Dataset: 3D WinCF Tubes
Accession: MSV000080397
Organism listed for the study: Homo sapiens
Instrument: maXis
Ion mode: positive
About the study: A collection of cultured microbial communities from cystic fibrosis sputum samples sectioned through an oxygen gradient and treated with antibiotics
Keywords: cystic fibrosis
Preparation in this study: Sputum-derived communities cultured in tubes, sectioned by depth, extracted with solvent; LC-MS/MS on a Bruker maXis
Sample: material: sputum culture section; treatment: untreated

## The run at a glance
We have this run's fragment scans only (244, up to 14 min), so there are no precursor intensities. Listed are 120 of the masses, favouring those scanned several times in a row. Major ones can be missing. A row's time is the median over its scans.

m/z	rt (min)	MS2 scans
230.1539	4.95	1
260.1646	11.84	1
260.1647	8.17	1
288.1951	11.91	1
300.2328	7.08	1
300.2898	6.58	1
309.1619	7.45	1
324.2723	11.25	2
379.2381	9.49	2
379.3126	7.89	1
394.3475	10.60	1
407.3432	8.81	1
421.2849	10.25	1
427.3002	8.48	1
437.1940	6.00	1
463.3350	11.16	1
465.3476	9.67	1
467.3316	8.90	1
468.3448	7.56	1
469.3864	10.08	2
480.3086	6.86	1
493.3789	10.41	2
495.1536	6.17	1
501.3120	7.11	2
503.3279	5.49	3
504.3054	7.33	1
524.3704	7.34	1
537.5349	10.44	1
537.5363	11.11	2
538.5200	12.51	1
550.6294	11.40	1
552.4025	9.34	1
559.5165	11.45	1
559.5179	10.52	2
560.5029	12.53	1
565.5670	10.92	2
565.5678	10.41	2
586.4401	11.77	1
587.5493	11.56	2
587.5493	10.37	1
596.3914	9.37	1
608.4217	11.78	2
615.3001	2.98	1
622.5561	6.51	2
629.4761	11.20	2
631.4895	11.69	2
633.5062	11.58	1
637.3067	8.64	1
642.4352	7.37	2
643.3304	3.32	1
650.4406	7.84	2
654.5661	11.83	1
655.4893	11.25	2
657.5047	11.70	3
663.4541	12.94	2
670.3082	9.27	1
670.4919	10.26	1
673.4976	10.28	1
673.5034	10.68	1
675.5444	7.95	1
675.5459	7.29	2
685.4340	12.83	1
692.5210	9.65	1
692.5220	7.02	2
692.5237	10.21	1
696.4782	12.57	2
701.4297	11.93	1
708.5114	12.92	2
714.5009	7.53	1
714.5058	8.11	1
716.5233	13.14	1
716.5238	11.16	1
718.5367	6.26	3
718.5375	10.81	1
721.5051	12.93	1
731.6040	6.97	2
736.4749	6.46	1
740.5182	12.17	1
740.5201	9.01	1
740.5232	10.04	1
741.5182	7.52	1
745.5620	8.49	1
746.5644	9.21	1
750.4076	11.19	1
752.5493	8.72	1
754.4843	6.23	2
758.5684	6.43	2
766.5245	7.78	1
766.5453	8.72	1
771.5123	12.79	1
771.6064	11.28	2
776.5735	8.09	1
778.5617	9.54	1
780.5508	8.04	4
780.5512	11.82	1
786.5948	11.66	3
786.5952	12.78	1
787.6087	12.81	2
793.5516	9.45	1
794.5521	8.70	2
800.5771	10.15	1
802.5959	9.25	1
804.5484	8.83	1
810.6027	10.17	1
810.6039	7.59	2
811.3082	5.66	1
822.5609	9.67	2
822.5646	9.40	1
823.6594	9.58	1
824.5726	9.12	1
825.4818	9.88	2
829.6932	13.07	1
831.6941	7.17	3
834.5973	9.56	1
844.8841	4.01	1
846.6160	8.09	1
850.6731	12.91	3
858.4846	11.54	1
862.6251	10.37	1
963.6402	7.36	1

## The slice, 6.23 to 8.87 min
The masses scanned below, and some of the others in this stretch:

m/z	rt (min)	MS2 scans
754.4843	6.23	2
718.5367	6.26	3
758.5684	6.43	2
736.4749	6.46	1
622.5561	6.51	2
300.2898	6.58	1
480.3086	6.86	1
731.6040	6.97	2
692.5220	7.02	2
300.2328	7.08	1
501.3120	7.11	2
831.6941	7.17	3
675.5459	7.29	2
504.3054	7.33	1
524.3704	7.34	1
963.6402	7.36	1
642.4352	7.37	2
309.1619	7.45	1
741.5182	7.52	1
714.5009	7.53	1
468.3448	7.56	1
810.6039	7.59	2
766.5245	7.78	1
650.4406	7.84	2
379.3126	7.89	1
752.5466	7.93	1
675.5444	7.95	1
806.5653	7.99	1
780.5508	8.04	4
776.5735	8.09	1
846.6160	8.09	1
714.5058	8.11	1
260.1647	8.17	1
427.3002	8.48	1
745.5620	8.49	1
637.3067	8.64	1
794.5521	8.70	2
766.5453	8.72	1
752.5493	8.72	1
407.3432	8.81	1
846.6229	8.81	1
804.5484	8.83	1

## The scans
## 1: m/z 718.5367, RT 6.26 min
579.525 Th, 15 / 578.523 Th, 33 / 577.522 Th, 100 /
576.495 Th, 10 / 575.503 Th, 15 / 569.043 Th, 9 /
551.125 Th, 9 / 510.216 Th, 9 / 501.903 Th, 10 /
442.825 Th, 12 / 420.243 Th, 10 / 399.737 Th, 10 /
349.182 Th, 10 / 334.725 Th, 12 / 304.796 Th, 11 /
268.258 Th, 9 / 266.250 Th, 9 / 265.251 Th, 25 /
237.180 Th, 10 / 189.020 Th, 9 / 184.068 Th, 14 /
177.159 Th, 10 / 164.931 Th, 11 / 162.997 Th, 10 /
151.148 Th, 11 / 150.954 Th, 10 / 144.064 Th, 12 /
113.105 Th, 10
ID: Composition C39H77NO8P+; not identified further. Confidence 0.99. Likely class: Glycerophospholipids.

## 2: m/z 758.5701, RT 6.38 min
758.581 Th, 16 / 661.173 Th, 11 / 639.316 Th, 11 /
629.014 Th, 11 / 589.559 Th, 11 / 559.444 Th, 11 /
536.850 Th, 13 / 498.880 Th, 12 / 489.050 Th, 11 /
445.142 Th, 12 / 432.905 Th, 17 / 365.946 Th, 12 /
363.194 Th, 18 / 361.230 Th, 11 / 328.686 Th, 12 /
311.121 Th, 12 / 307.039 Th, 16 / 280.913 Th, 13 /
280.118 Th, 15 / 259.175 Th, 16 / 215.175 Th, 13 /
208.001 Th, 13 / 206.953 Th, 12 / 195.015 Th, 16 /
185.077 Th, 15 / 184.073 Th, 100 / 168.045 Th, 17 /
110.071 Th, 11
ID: PC 34:2, C42H80NO8P, [M+H]+; phosphatidylcholine by its class-specific fragments.

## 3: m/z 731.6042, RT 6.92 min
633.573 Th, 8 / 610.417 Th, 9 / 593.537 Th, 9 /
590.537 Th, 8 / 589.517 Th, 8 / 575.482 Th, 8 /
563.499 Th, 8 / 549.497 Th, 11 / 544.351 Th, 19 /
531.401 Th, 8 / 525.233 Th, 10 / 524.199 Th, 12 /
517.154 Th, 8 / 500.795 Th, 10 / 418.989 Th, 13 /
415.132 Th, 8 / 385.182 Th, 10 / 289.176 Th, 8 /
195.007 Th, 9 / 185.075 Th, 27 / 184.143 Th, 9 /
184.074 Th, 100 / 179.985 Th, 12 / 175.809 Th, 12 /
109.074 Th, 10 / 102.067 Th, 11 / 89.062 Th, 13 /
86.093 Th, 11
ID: sphingomyelin; SM 36:1;O2; C41H83N2O6P; [M+H]+. Sum composition; the individual chains are not resolved.

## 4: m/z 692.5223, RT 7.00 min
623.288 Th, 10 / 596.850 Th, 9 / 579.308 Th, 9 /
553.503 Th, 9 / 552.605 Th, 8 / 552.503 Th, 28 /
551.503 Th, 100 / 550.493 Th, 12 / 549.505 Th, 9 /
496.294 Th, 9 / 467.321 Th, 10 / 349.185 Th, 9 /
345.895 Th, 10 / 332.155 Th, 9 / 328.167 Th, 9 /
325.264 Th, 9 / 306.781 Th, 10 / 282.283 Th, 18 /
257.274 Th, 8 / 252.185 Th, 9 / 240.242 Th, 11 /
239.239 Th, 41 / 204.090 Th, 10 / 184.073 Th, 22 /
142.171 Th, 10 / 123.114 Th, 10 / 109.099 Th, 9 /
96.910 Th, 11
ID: Composition C37H75NO8P+; not identified further. Confidence 1.00.

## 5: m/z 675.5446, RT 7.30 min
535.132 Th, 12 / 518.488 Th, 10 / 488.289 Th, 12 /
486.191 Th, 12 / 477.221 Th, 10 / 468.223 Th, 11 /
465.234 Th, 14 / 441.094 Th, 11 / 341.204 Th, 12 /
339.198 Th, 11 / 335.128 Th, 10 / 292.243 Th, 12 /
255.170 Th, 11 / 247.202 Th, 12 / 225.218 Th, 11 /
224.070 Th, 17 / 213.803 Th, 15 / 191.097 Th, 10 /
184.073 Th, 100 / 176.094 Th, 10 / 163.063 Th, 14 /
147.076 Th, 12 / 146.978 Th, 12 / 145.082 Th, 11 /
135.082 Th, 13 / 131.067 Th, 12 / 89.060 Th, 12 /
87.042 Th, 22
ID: Probably SM 32:1;O2, C37H75N2O6P, as [M+H]+.

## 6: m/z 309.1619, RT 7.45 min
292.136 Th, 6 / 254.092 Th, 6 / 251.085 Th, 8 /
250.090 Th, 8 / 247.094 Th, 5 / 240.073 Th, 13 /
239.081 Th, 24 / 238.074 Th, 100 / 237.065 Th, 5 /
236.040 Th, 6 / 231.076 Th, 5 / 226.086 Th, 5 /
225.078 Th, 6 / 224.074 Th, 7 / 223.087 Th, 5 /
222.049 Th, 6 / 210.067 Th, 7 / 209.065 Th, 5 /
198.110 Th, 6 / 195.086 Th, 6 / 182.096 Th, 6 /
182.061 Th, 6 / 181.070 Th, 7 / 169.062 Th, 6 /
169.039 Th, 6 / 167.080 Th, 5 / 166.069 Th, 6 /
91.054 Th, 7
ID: Ion C19H21N2O2+, likely [M+H]+ of C19H20N2O2; structure open. This scan alone may not settle the call. Confidence 0.73.

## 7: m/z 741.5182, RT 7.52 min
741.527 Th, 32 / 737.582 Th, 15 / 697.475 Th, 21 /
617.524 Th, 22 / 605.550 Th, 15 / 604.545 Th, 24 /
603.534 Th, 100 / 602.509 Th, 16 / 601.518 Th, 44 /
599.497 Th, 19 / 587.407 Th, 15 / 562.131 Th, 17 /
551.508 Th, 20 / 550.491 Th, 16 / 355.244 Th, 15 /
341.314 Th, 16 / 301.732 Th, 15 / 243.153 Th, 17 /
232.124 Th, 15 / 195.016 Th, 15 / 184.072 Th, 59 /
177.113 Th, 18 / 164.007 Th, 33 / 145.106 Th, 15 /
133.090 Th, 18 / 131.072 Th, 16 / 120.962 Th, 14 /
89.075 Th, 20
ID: Ion formula probably C39H76NNaO8P+. What was isolated is the M+1 isotope of that ion. Confidence 0.51.

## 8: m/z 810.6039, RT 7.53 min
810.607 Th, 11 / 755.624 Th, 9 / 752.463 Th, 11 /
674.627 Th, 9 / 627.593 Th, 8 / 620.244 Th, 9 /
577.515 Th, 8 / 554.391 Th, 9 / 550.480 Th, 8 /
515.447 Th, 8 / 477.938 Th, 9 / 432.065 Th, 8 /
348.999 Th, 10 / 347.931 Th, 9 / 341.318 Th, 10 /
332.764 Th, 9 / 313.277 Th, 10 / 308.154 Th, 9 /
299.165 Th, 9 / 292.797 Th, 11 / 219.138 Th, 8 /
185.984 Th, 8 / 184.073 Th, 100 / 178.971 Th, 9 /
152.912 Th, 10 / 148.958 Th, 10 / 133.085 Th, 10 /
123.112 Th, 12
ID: Level 3: PC 38:4 | C46H84NO8P | [M+H]+.

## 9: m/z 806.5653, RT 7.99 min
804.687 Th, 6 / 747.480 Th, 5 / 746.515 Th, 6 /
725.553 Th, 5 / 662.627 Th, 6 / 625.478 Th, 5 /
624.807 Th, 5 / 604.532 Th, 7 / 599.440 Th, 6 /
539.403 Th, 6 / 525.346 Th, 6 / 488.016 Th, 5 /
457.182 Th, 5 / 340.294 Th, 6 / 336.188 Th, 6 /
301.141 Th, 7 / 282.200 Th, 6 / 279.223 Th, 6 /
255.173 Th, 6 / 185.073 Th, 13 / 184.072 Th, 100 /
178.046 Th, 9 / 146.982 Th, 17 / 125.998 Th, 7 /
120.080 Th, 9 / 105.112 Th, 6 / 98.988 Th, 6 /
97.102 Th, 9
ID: Probably PC 38:6, C46H80NO8P, as [M+H]+. Confidence 0.74.

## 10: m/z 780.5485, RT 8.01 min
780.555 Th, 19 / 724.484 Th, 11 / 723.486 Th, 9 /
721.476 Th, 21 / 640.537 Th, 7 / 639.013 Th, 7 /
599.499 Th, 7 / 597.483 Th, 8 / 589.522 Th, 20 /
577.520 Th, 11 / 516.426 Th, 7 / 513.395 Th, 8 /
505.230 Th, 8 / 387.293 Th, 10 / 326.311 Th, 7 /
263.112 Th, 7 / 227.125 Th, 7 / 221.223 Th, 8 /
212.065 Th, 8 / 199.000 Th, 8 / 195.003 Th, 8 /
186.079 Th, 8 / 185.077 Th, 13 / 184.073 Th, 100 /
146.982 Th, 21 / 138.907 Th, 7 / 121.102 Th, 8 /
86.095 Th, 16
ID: Ion C44H79NO8P+, likely [M+H]+ of C44H78NO8P; structure open. Confidence 0.74. Likely class: Glycerophospholipids.

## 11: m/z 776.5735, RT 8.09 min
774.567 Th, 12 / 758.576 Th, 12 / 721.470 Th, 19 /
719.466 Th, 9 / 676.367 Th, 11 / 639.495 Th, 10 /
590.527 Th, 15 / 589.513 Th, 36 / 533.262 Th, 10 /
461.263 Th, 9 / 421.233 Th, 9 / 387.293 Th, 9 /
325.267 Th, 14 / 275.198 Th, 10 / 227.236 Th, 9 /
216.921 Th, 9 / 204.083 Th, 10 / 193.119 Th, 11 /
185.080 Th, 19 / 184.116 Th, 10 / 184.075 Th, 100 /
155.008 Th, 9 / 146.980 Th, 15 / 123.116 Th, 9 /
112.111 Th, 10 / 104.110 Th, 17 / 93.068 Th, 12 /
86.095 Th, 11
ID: Ion formula probably C42H83NO9P+. This scan alone may not settle the call. Confidence 0.69.

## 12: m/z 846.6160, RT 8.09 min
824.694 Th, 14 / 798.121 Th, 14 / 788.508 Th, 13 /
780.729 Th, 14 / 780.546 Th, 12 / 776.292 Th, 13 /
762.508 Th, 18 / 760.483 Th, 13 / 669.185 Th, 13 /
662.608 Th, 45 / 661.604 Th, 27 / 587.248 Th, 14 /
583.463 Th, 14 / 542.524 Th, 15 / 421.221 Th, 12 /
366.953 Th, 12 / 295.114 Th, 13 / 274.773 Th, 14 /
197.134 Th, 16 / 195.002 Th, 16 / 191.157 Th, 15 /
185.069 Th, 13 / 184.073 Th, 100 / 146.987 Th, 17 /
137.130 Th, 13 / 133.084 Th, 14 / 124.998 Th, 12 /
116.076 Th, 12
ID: A weak lead: PS 40:1, C46H88NO10P, [M+H]+. This scan alone may not settle the call. Confidence 0.68.

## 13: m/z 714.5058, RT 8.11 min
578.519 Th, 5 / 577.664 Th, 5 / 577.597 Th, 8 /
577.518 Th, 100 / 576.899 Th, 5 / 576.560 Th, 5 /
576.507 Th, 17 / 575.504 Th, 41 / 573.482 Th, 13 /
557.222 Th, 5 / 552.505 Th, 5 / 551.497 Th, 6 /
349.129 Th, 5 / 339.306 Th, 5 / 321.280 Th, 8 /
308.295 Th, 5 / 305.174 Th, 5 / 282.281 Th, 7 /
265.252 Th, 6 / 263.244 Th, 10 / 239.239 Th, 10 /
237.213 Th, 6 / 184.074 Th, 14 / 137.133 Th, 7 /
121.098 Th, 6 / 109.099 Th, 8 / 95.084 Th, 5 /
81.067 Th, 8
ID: Composition C39H73NO8P+; not identified further. Confidence 0.95. Likely class: Glycerophospholipids.

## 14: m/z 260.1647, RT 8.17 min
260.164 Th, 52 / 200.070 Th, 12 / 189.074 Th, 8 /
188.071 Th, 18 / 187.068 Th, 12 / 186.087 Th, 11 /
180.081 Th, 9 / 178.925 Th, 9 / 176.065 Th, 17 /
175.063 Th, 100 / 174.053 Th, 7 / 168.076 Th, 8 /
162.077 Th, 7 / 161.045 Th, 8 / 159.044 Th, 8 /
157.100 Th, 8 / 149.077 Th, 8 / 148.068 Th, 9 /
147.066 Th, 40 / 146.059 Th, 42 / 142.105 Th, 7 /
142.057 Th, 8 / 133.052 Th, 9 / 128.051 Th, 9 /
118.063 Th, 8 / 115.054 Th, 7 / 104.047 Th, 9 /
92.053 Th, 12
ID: Likely 2-heptyl-3-hydroxy-4(1H)-Quinolone, CCCCCCCc1nc2ccccc2c(O)c1O or a close isomer (C16H21NO2, [M+H]+). Confidence 0.70. Likely class: Quinolines and derivatives. This scan alone may not settle the call.
Structure candidates for C16H21NO2 [M+H]+, most likely first:
35% 2-heptyl-3-hydroxy-4(1H)-Quinolone, CCCCCCCc1nc2ccccc2c(O)c1O
65% something else

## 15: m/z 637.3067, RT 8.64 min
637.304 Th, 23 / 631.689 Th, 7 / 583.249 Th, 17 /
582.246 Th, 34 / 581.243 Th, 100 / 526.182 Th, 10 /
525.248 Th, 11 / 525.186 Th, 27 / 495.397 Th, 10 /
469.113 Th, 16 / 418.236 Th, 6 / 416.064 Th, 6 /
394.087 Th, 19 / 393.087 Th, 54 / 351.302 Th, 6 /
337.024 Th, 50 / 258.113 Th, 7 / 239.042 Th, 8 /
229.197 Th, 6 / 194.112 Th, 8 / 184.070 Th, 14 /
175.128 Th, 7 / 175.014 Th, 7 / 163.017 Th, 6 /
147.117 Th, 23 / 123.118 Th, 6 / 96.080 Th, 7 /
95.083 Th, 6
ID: Ion formula probably C33H51O8P2+. Confidence 0.58.
Structure candidates for C33H50O8P2 [M+H]+, most likely first:
47% CC(C)(C)c1ccc(OP2(=O)OCC3(CO2)COP(=O)(Oc2ccc(C(C)(C)C)cc2C(C)(C)C)OC3)c(C(C)(C)C)c1
53% something else

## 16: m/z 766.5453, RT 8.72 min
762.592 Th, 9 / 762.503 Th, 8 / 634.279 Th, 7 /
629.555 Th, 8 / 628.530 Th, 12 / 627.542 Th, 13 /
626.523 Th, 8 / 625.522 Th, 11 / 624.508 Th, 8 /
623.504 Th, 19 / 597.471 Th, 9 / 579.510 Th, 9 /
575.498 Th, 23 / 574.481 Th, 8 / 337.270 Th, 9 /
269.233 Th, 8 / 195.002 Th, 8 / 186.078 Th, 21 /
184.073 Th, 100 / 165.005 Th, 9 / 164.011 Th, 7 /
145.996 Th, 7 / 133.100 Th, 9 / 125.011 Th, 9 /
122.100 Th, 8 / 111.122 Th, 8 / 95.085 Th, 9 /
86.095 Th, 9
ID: Losses from the precursor: C2H8NO4P to 625.522. Low-mass fragments fit 95.085 C7H11+, 86.095 C5H12N+.

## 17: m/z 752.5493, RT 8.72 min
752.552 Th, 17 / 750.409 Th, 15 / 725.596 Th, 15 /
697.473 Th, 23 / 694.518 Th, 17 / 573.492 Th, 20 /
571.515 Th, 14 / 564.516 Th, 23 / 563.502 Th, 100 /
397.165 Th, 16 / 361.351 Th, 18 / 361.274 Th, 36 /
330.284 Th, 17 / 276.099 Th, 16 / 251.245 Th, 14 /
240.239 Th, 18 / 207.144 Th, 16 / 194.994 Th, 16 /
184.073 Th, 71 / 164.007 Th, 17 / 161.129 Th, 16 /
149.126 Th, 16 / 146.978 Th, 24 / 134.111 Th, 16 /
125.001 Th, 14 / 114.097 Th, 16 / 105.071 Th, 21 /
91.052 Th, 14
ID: Ion formula probably C41H80NNaO7P+. Another ion of the same compound would help confirm this. Confidence 0.53.

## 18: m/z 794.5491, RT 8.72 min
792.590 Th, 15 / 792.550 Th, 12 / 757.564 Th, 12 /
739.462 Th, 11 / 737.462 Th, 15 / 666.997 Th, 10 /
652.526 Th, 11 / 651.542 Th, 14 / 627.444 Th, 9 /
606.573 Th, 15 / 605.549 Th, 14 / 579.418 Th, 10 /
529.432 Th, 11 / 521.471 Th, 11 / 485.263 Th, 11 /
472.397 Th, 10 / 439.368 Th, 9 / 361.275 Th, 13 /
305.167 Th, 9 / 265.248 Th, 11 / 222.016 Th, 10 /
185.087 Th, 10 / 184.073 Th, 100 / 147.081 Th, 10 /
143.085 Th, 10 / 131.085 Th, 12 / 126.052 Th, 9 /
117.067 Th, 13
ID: Low-mass fragments fit 143.085 C11H11+, 131.085 C10H11+.

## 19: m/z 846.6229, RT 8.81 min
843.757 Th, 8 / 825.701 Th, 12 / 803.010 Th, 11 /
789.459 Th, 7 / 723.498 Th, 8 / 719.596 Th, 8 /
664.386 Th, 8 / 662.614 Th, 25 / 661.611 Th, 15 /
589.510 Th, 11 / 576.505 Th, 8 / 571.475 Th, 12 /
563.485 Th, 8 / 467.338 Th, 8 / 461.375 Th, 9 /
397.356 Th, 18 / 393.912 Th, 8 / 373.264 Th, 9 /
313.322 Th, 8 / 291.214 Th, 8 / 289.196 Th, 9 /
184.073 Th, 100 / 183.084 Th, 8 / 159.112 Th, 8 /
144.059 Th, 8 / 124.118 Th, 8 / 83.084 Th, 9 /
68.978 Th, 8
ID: Ion C46H89NO10P+, likely [M+H]+ of C46H88NO10P; structure open. Confidence 0.74. Likely class: Glycerophospholipids.

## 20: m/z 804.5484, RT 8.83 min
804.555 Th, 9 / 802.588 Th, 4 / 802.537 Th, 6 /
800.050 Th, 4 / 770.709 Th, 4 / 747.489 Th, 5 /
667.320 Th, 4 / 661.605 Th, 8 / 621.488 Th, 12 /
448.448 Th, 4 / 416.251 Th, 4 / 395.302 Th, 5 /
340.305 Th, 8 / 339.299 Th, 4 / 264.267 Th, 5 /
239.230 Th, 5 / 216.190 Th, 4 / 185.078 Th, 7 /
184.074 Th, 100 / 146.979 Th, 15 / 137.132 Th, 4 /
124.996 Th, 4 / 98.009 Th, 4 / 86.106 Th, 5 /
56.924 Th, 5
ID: Probably PC 38:7, C46H78NO8P, as [M+H]+. Confidence 0.74.

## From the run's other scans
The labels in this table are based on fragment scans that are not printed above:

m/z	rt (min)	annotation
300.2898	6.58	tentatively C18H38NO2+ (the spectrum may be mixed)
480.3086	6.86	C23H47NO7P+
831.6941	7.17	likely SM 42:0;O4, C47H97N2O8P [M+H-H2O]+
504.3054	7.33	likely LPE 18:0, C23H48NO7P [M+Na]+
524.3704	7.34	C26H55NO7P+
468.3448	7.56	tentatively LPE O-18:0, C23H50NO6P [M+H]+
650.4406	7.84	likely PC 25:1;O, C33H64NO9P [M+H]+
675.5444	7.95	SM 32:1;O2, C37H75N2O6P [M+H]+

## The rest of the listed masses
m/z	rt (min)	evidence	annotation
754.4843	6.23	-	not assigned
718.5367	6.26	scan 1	C39H77NO8P+
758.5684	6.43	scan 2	PC 34:2, C42H80NO8P [M+H]+
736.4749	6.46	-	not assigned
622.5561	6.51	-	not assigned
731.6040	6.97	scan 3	SM 36:1;O2, C41H83N2O6P [M+H]+
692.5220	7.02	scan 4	C37H75NO8P+
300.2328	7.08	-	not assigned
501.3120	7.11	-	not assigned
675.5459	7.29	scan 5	likely SM 32:1;O2, C37H75N2O6P [M+H]+
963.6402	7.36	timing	probably [2M+H]+ of the molecule that gives 504.3054 (likely LPE 18:0)
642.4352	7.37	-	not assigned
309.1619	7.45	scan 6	probably C19H20N2O2 [M+H]+
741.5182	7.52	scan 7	perhaps an isotope peak of C39H76NNaO8P+
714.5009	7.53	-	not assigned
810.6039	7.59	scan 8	PC 38:4, C46H84NO8P [M+H]+
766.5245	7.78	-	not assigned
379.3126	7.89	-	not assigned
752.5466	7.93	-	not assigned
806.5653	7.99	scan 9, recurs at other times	likely PC 38:6, C46H80NO8P [M+H]+ (perhaps background, or a peak's tail)
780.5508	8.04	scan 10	probably C44H78NO8P [M+H]+
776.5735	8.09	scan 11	tentatively C42H83NO9P+
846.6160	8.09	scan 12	tentatively PS 40:1, C46H88NO10P [M+H]+
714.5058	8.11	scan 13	C39H73NO8P+
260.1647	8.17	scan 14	likely 2-heptyl-3-hydroxy-4(1H)-Quinolone or an isomer, C16H21NO2 [M+H]+
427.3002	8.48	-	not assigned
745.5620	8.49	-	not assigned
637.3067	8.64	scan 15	tentatively C33H51O8P2+
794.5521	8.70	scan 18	not assigned
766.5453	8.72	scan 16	not assigned
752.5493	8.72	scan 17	tentatively C41H80NNaO7P+
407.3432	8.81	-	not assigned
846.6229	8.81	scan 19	probably C46H88NO10P [M+H]+
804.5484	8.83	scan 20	likely PC 38:7, C46H78NO8P [M+H]+

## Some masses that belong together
- At 7.33 min, 2 masses probably come from one molecule, likely LPE 18:0 (C23H48NO7P): 504.3054 [M+Na]+ and 963.6402 [2M+H]+.